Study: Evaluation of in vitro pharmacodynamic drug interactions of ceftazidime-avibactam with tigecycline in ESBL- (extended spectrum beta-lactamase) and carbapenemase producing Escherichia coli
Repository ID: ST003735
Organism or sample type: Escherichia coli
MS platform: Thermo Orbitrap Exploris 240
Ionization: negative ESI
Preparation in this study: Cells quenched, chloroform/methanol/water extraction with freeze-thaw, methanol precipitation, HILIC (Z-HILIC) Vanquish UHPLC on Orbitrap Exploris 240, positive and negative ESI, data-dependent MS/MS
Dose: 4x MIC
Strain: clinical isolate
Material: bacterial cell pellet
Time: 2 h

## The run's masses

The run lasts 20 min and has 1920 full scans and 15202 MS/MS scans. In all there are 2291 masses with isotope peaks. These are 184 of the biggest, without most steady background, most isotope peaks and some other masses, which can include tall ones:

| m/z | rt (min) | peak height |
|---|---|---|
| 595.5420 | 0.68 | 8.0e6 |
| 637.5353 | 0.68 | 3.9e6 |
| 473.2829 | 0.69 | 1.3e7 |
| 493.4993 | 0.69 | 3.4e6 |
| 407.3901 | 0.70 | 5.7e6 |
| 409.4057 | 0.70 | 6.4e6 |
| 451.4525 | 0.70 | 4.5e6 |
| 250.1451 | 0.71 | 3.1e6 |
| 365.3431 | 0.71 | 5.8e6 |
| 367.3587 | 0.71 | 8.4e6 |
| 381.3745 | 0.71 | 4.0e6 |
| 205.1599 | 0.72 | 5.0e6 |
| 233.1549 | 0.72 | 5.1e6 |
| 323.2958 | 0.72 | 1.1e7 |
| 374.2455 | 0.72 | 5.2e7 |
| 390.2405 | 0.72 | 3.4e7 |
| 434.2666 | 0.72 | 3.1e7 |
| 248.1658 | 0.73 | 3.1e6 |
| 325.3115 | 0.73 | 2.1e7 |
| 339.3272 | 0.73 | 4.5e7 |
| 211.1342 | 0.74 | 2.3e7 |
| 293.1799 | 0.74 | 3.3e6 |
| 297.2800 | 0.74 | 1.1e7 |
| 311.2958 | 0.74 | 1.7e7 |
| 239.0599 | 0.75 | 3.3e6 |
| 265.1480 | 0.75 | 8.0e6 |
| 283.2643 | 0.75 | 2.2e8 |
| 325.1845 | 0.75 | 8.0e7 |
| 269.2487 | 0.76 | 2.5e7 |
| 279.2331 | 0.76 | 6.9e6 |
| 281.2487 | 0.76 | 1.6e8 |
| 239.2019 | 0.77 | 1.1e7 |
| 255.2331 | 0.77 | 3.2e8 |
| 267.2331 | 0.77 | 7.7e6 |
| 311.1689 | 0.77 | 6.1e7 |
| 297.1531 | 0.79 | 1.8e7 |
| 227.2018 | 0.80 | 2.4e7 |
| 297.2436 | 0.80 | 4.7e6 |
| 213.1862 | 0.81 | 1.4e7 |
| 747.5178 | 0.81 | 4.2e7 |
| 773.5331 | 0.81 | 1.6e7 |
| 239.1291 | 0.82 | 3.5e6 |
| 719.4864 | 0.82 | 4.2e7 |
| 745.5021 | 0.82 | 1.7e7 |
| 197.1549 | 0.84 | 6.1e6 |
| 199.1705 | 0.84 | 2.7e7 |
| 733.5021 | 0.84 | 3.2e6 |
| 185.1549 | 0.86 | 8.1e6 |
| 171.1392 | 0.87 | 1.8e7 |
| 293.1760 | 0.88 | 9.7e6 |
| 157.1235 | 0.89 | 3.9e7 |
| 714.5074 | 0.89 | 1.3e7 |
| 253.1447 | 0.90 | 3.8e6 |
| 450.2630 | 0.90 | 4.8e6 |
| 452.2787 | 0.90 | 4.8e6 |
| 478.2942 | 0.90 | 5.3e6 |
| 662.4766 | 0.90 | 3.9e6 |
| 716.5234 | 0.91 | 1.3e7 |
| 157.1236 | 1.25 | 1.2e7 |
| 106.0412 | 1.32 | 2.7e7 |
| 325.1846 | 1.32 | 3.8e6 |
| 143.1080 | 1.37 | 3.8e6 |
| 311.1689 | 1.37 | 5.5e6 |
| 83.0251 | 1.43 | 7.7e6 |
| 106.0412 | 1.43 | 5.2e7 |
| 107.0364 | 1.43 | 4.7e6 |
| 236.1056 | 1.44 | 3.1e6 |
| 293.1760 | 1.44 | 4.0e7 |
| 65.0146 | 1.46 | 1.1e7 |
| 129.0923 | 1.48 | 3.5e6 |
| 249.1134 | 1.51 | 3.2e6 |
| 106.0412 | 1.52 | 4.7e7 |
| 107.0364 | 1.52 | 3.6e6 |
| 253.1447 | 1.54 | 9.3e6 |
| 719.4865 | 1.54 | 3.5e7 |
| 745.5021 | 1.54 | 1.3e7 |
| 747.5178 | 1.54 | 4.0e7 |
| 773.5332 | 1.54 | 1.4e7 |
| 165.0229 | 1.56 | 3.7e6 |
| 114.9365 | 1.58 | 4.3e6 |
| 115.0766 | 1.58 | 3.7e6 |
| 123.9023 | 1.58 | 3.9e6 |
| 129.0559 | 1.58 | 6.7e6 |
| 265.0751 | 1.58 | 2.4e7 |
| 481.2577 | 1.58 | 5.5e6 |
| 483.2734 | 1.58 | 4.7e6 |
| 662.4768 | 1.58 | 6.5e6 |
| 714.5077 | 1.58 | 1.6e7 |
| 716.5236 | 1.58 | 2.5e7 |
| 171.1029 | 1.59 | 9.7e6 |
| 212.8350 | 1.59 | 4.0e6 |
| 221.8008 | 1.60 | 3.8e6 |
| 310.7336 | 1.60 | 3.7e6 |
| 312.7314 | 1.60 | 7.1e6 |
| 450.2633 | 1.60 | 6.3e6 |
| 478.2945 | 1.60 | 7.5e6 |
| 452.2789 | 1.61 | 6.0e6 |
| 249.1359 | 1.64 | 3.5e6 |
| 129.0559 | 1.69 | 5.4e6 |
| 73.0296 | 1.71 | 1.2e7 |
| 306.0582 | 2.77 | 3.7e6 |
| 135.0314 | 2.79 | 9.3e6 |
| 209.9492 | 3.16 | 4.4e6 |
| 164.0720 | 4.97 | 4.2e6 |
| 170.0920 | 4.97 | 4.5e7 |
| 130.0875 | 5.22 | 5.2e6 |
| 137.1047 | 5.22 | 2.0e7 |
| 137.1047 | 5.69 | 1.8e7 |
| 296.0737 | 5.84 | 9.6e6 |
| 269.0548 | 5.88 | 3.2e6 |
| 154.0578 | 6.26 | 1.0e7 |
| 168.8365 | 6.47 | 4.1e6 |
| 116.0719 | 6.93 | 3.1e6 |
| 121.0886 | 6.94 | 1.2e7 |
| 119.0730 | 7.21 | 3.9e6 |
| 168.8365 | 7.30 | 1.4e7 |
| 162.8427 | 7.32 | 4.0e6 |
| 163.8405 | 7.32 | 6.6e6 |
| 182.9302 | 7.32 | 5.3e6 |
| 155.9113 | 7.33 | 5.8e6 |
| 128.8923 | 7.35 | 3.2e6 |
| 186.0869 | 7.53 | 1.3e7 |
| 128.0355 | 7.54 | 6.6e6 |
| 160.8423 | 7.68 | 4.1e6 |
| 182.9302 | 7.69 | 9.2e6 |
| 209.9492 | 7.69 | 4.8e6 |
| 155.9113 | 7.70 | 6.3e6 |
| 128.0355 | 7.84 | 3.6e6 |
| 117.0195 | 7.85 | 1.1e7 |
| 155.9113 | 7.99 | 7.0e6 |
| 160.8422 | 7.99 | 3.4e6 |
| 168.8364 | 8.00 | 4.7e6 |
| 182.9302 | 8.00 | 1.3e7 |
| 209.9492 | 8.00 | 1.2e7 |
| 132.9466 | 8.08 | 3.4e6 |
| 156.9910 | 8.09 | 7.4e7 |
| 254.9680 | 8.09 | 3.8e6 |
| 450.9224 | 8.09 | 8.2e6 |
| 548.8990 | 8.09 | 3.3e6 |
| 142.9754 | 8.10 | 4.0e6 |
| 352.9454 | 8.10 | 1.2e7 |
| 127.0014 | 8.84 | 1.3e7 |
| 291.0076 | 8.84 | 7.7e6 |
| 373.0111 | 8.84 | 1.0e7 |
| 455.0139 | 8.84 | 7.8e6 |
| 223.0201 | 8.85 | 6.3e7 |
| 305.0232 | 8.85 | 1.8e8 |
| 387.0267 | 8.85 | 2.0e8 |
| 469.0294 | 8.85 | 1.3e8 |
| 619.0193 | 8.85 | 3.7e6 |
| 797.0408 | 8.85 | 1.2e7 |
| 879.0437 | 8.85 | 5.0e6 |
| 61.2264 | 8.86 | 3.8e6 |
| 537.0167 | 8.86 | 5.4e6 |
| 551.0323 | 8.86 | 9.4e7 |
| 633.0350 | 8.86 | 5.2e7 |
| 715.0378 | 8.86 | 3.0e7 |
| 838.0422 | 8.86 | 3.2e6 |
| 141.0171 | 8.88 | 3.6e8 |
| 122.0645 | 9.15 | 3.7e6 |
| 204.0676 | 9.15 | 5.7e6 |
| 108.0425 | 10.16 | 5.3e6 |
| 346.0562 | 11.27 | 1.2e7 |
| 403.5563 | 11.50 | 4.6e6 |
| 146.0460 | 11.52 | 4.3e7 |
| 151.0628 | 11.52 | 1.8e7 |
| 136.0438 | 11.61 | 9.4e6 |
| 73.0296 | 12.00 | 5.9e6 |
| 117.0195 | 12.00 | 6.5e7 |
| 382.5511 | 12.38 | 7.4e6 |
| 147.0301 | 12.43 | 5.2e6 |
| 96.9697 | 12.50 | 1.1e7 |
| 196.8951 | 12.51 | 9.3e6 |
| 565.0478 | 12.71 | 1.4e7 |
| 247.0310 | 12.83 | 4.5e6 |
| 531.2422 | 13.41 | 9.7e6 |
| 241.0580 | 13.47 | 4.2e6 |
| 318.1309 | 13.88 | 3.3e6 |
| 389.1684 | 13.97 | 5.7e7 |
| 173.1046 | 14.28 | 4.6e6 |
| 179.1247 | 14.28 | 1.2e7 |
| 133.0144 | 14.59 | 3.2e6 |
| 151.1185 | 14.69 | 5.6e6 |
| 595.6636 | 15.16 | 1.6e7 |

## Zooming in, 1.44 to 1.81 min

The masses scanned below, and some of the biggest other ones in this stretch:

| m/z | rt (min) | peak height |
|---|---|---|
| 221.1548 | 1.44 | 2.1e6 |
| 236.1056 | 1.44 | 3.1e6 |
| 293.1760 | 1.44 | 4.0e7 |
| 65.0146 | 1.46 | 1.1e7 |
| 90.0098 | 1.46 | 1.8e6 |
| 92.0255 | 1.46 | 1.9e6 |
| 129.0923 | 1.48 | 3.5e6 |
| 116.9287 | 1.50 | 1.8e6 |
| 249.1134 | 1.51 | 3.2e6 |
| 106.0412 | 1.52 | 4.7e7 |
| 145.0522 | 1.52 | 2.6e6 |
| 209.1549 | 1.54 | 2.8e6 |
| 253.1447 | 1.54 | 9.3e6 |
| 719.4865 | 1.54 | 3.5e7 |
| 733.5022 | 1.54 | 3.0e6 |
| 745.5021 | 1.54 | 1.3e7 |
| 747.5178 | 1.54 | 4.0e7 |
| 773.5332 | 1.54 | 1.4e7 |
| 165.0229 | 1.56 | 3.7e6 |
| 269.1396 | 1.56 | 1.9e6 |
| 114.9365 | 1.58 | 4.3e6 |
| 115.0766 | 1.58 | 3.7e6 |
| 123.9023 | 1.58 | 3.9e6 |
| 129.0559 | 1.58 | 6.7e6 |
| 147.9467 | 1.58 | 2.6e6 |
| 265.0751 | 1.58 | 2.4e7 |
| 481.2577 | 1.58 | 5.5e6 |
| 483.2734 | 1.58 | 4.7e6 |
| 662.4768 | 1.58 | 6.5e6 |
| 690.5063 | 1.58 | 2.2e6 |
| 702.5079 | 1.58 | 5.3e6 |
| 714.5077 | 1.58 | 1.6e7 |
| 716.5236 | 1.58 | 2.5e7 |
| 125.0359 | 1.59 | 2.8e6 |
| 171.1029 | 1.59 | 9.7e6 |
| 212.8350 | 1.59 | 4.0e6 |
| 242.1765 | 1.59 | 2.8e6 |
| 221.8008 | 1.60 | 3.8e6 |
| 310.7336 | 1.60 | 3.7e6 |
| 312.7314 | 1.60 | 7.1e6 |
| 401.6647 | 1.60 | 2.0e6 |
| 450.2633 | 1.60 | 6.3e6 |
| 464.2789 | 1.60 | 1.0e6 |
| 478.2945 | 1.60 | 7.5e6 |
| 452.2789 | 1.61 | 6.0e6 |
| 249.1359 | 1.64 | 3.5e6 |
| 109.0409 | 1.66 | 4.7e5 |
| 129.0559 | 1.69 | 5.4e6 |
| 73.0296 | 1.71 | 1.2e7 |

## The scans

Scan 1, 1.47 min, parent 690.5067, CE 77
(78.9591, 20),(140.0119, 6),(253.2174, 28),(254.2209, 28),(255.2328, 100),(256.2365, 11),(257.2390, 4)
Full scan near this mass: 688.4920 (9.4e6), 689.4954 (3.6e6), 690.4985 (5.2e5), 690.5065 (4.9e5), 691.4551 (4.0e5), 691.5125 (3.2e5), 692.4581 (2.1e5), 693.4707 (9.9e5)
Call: C37H74NO8P, [M-H]-: PE 16:0_16:0 or an isomer (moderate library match). Belongs to phosphatidylethanolamine.
Fragment ions: 78.9591 O3P-; 140.0119 C2H7NO4P-; 255.2328 C16H31O2-

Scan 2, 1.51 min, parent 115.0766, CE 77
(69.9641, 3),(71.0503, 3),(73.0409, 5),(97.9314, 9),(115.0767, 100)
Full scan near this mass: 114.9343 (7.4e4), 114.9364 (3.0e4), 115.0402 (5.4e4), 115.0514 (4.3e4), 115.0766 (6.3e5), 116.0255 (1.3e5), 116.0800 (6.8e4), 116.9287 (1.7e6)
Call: Composition C6H11O2-; not identified further.

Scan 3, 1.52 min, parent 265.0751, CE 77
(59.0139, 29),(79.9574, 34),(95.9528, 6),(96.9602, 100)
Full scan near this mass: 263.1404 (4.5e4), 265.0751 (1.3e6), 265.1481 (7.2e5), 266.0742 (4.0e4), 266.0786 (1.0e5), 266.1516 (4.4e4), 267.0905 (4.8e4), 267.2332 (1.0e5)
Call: Ion formula probably C10H17O6S-.
Fragment ions: 59.0139 C2H3O2-; 96.9602 HO4S- (loss of C10H16O2)

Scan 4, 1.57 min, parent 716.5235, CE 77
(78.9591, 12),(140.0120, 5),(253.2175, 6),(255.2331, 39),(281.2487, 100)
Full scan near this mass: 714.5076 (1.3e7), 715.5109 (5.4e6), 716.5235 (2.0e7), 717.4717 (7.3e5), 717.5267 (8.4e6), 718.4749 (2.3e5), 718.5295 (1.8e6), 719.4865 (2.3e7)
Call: phosphatidylethanolamine; PE 16:0_18:1; C39H76NO8P; [M-H]-.
Fragment ions: 78.9591 O3P-; 140.0120 C2H7NO4P-; 253.2175 C16H29O2-; 255.2331 C16H31O2-; 281.2487 C18H33O2-

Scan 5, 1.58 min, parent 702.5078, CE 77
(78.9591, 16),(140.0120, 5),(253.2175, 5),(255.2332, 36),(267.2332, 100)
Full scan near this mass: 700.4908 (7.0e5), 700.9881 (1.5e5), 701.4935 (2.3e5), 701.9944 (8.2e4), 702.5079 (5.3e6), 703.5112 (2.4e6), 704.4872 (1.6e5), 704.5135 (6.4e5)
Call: Lipid: PE 16:0_17:1 (C38H74NO8P, [M-H]-).
Fragment ions: 78.9591 O3P-; 140.0120 C2H7NO4P-; 253.2175 C16H29O2-; 255.2332 C16H31O2-; 267.2332 C17H31O2-

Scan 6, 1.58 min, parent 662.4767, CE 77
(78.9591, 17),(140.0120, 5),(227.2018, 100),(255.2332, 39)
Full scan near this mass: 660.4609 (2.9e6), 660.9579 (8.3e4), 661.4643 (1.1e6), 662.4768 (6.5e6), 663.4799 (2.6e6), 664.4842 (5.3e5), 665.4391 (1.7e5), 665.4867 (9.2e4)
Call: Lipid: PE 14:0_16:0 (C35H70NO8P, [M-H]-).
Fragment ions: 78.9591 O3P-; 140.0120 C2H7NO4P-; 227.2018 C14H27O2-; 255.2332 C16H31O2-

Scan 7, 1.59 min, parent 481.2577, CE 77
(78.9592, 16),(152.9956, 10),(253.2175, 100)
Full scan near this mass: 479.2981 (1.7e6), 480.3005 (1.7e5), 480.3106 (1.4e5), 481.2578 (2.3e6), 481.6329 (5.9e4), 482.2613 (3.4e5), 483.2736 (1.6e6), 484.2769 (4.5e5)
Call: Lipid: LPG 16:1 (C22H43O9P, [M-H]-).
Fragment ions: 78.9592 O3P-; 152.9956 C3H6O5P-; 253.2175 C16H29O2-

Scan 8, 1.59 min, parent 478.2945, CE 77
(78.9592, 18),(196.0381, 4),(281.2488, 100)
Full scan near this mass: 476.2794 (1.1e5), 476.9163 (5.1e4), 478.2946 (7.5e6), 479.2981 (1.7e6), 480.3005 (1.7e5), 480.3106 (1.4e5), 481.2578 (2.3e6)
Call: Level 3: LPE 18:1 | C23H46NO7P | [M-H]-.
Fragment ions: 78.9592 O3P-; 196.0381 C5H11NO5P-; 281.2488 C18H33O2- (loss of C5H12NO5P)

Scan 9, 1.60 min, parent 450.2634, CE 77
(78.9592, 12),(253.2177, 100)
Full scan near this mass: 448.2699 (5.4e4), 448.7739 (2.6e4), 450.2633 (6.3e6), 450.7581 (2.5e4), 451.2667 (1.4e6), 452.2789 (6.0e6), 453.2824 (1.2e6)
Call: [M-H]- of LPE 16:1, C21H42NO7P (rule-based lipid annotation).
Fragment ions: 78.9592 O3P-; 253.2177 C16H29O2- (loss of C5H12NO5P)

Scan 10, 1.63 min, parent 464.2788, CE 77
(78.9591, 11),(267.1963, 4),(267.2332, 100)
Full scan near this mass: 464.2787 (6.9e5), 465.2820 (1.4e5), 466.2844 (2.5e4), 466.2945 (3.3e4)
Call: Level 3: LPE 17:1 | C22H44NO7P | [M-H]-.
Fragment ions: 78.9591 O3P-; 267.1963 C16H27O3- (loss of C6H16NO4P); 267.2332 C17H31O2- (loss of C5H12NO5P)

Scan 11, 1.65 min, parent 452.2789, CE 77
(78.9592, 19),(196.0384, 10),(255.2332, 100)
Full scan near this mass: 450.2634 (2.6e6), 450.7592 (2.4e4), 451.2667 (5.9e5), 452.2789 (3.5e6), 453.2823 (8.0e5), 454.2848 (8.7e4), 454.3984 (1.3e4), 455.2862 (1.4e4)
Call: Fragments are those of a lysophosphatidylethanolamine. Mass fits LPE 16:0, C21H44NO7P, as [M-H]-. Branching and the place of the chain on the backbone are not determined.
Fragment ions: 78.9592 O3P-; 196.0384 C5H11NO5P-; 255.2332 C16H31O2- (loss of C5H12NO5P)

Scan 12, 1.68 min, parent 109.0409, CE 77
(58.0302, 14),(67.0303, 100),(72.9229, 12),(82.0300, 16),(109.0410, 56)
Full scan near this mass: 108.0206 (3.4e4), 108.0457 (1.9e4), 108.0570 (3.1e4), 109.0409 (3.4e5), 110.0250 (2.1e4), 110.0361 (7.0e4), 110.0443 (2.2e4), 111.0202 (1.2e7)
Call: Likely formula C5H6N2O ([M-H]-, ion C5H5N2O-).
Fragment ions: 67.0303 C3H3N2- (loss of C2H2O); 82.0300 C4H4NO- (loss of HCN); 109.0410 precursor
Structure candidates for C5H6N2O [M-H]-, most likely first: N-[(Z)-2-cyanoethenyl]acetamide, CC(=O)NC=CC#N (0.36); N-(1-cyanoethenyl)acetamide, C=C(C#N)NC(C)=O (0.12); 1-Acetylimidazole, CC(=O)n1ccnc1 (0.04); other (0.48)

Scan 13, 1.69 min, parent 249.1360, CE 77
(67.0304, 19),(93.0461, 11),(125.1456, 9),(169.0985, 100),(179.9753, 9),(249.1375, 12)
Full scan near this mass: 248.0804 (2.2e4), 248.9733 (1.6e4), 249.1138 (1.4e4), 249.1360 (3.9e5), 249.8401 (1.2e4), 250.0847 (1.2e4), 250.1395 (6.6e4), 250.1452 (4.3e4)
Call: Likely formula C12H18N4O2 ([M-H]-, ion C12H17N4O2-). Likely class: Carboxylic acids and derivatives.
Fragment ions: 67.0304 C3H3N2- (loss of C9H14N2O2); 93.0461 C5H5N2- (loss of C7H12N2O2); 169.0985 C8H13N2O2- (loss of C4H4N2); 249.1375 precursor
Structure candidates for C12H18N4O2 [M-H]-, most likely first: Cyclo(histidyl-leucyl), CC(C)CC1NC(=O)C(Cc2cnc[nH]2)NC1=O (0.22); 3-butyl-6-(1H-imidazol-5-ylmethyl)piperazine-2,5-dione, CCCCC1NC(=O)C(Cc2cnc[nH]2)NC1=O (0.03); other (0.75)

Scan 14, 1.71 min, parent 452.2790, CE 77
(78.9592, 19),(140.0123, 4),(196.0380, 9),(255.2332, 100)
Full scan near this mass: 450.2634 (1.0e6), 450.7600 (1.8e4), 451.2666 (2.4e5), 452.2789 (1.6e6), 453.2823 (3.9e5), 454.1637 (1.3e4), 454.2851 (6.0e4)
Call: [M-H]- of LPE 16:0, C21H44NO7P (rule-based lipid annotation).
Fragment ions: 78.9592 O3P-; 140.0123 C2H7NO4P-; 196.0380 C5H11NO5P-; 255.2332 C16H31O2- (loss of C5H12NO5P)

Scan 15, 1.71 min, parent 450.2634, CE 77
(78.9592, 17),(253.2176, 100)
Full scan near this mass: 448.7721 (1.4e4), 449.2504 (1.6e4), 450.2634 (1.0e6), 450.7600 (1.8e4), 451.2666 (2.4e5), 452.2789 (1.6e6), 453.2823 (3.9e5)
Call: lysophosphatidylethanolamine; LPE 16:1; C21H42NO7P; [M-H]-.
Fragment ions: 78.9592 O3P-; 253.2176 C16H29O2- (loss of C5H12NO5P)

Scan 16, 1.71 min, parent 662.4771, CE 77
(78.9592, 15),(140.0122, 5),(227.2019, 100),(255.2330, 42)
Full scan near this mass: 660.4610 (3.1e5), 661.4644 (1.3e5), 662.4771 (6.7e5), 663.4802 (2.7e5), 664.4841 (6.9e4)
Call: PE 14:0_16:0, C35H70NO8P, [M-H]-; phosphatidylethanolamine by its class-specific fragments.
Fragment ions: 78.9592 O3P-; 140.0122 C2H7NO4P-; 227.2019 C14H27O2-; 255.2330 C16H31O2-

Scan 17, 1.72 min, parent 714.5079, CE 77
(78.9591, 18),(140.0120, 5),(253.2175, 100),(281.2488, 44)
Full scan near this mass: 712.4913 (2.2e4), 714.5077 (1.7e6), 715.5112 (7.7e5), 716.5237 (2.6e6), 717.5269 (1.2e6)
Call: Lipid: PE 16:1_18:1 (C39H74NO8P, [M-H]-).
Fragment ions: 78.9591 O3P-; 140.0120 C2H7NO4P-; 253.2175 C16H29O2-; 281.2488 C18H33O2-

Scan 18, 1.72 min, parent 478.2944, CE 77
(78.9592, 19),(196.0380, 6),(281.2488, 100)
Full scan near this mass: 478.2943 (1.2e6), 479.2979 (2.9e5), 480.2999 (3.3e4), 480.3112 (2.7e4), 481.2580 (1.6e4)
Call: Level 3: LPE 18:1 | C23H46NO7P | [M-H]-.
Fragment ions: 78.9592 O3P-; 196.0380 C5H11NO5P-; 281.2488 C18H33O2- (loss of C5H12NO5P)

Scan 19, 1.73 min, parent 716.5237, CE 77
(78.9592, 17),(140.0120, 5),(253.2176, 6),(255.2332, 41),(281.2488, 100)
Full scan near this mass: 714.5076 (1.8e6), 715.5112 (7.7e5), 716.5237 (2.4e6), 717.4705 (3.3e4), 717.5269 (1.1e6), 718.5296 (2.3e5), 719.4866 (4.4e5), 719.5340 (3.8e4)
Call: The fragments point to phosphatidylethanolamine: PE 16:0_18:1, C39H76NO8P, [M-H]-.
Fragment ions: 78.9592 O3P-; 140.0120 C2H7NO4P-; 253.2176 C16H29O2-; 255.2332 C16H31O2-; 281.2488 C18H33O2-

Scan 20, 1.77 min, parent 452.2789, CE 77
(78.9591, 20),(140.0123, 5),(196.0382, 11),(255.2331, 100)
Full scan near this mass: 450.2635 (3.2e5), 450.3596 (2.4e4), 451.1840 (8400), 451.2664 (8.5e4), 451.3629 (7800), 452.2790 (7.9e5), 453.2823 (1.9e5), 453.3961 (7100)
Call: [M-H]- of LPE 16:0, C21H44NO7P (rule-based lipid annotation).
Fragment ions: 78.9591 O3P-; 140.0123 C2H7NO4P-; 196.0382 C5H11NO5P-; 255.2331 C16H31O2- (loss of C5H12NO5P)

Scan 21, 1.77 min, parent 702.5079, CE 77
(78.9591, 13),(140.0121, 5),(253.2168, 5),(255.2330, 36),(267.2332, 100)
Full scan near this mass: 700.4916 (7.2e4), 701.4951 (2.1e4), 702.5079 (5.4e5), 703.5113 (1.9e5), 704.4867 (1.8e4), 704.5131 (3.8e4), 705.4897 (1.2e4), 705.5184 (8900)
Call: The fragments point to phosphatidylethanolamine: PE 16:0_17:1, C38H74NO8P, [M-H]-.
Fragment ions: 78.9591 O3P-; 140.0121 C2H7NO4P-; 253.2168 C16H29O2-; 255.2330 C16H31O2-; 267.2332 C17H31O2-

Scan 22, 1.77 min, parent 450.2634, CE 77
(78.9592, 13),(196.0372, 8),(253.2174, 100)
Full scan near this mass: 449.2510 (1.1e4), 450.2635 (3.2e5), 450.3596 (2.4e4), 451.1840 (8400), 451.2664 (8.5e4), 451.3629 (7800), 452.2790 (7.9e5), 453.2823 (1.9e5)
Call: Lipid LPE 16:1 (C21H42NO7P, [M-H]-); chains and positions are not fixed.
Fragment ions: 78.9592 O3P-; 253.2174 C16H29O2- (loss of C5H12NO5P)

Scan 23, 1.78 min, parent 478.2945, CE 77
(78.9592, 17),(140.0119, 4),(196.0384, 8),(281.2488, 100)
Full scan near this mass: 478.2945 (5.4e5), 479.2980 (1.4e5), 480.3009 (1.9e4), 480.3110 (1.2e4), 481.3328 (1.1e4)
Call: lysophosphatidylethanolamine; LPE 18:1; C23H46NO7P; [M-H]-. The chain is known only by its carbons and double bonds.
Fragment ions: 78.9592 O3P-; 140.0119 C2H7NO4P-; 196.0384 C5H11NO5P-; 281.2488 C18H33O2- (loss of C5H12NO5P)

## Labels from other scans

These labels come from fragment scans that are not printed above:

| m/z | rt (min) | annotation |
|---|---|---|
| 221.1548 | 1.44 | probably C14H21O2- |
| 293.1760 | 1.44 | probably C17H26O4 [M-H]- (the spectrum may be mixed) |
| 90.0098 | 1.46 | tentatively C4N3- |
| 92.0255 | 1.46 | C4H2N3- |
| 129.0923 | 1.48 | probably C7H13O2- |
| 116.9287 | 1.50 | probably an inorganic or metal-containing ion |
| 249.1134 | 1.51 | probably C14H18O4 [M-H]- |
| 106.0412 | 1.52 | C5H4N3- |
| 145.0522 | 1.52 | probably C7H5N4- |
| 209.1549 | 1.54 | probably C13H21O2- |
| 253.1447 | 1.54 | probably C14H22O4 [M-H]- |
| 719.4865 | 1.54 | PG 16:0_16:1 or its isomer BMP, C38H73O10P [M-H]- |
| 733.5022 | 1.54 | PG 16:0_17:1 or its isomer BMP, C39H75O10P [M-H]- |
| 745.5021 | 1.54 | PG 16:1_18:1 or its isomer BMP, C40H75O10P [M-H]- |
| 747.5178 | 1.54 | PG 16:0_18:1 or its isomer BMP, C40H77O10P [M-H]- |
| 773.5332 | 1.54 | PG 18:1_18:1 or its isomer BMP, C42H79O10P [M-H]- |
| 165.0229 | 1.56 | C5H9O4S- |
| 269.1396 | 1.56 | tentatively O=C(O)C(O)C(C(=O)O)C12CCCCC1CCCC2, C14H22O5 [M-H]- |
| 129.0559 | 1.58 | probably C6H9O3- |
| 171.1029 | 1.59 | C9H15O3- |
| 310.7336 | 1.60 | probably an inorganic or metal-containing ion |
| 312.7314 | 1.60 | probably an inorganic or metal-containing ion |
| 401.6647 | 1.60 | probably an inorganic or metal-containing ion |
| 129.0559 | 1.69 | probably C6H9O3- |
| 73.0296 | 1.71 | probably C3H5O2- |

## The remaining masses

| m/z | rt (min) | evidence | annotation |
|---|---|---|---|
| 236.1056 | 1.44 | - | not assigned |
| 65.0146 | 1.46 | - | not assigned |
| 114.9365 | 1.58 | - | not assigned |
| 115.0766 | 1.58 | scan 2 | probably C6H11O2- |
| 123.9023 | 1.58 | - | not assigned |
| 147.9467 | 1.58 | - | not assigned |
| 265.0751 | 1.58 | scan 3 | tentatively C10H17O6S- |
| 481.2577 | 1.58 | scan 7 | LPG 16:1, C22H43O9P [M-H]- |
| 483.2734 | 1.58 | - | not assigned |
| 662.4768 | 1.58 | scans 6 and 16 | PE 14:0_16:0, C35H70NO8P [M-H]- |
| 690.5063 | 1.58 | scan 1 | tentatively PE 16:0_16:0 or an isomer, C37H74NO8P [M-H]- |
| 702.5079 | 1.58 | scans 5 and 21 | PE 16:0_17:1, C38H74NO8P [M-H]- |
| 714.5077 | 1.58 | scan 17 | PE 16:1_18:1, C39H74NO8P [M-H]- |
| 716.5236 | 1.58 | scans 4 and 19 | PE 16:0_18:1, C39H76NO8P [M-H]- |
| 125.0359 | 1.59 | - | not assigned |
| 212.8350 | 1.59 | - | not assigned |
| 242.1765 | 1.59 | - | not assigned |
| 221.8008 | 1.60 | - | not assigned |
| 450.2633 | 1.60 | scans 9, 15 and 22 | LPE 16:1, C21H42NO7P [M-H]- |
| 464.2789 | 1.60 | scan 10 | LPE 17:1, C22H44NO7P [M-H]- |
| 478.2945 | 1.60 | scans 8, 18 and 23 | LPE 18:1, C23H46NO7P [M-H]- |
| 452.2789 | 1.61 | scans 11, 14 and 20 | LPE 16:0, C21H44NO7P [M-H]- |
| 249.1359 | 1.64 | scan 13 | probably C12H18N4O2 [M-H]- |
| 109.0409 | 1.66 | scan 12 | probably C5H6N2O [M-H]- |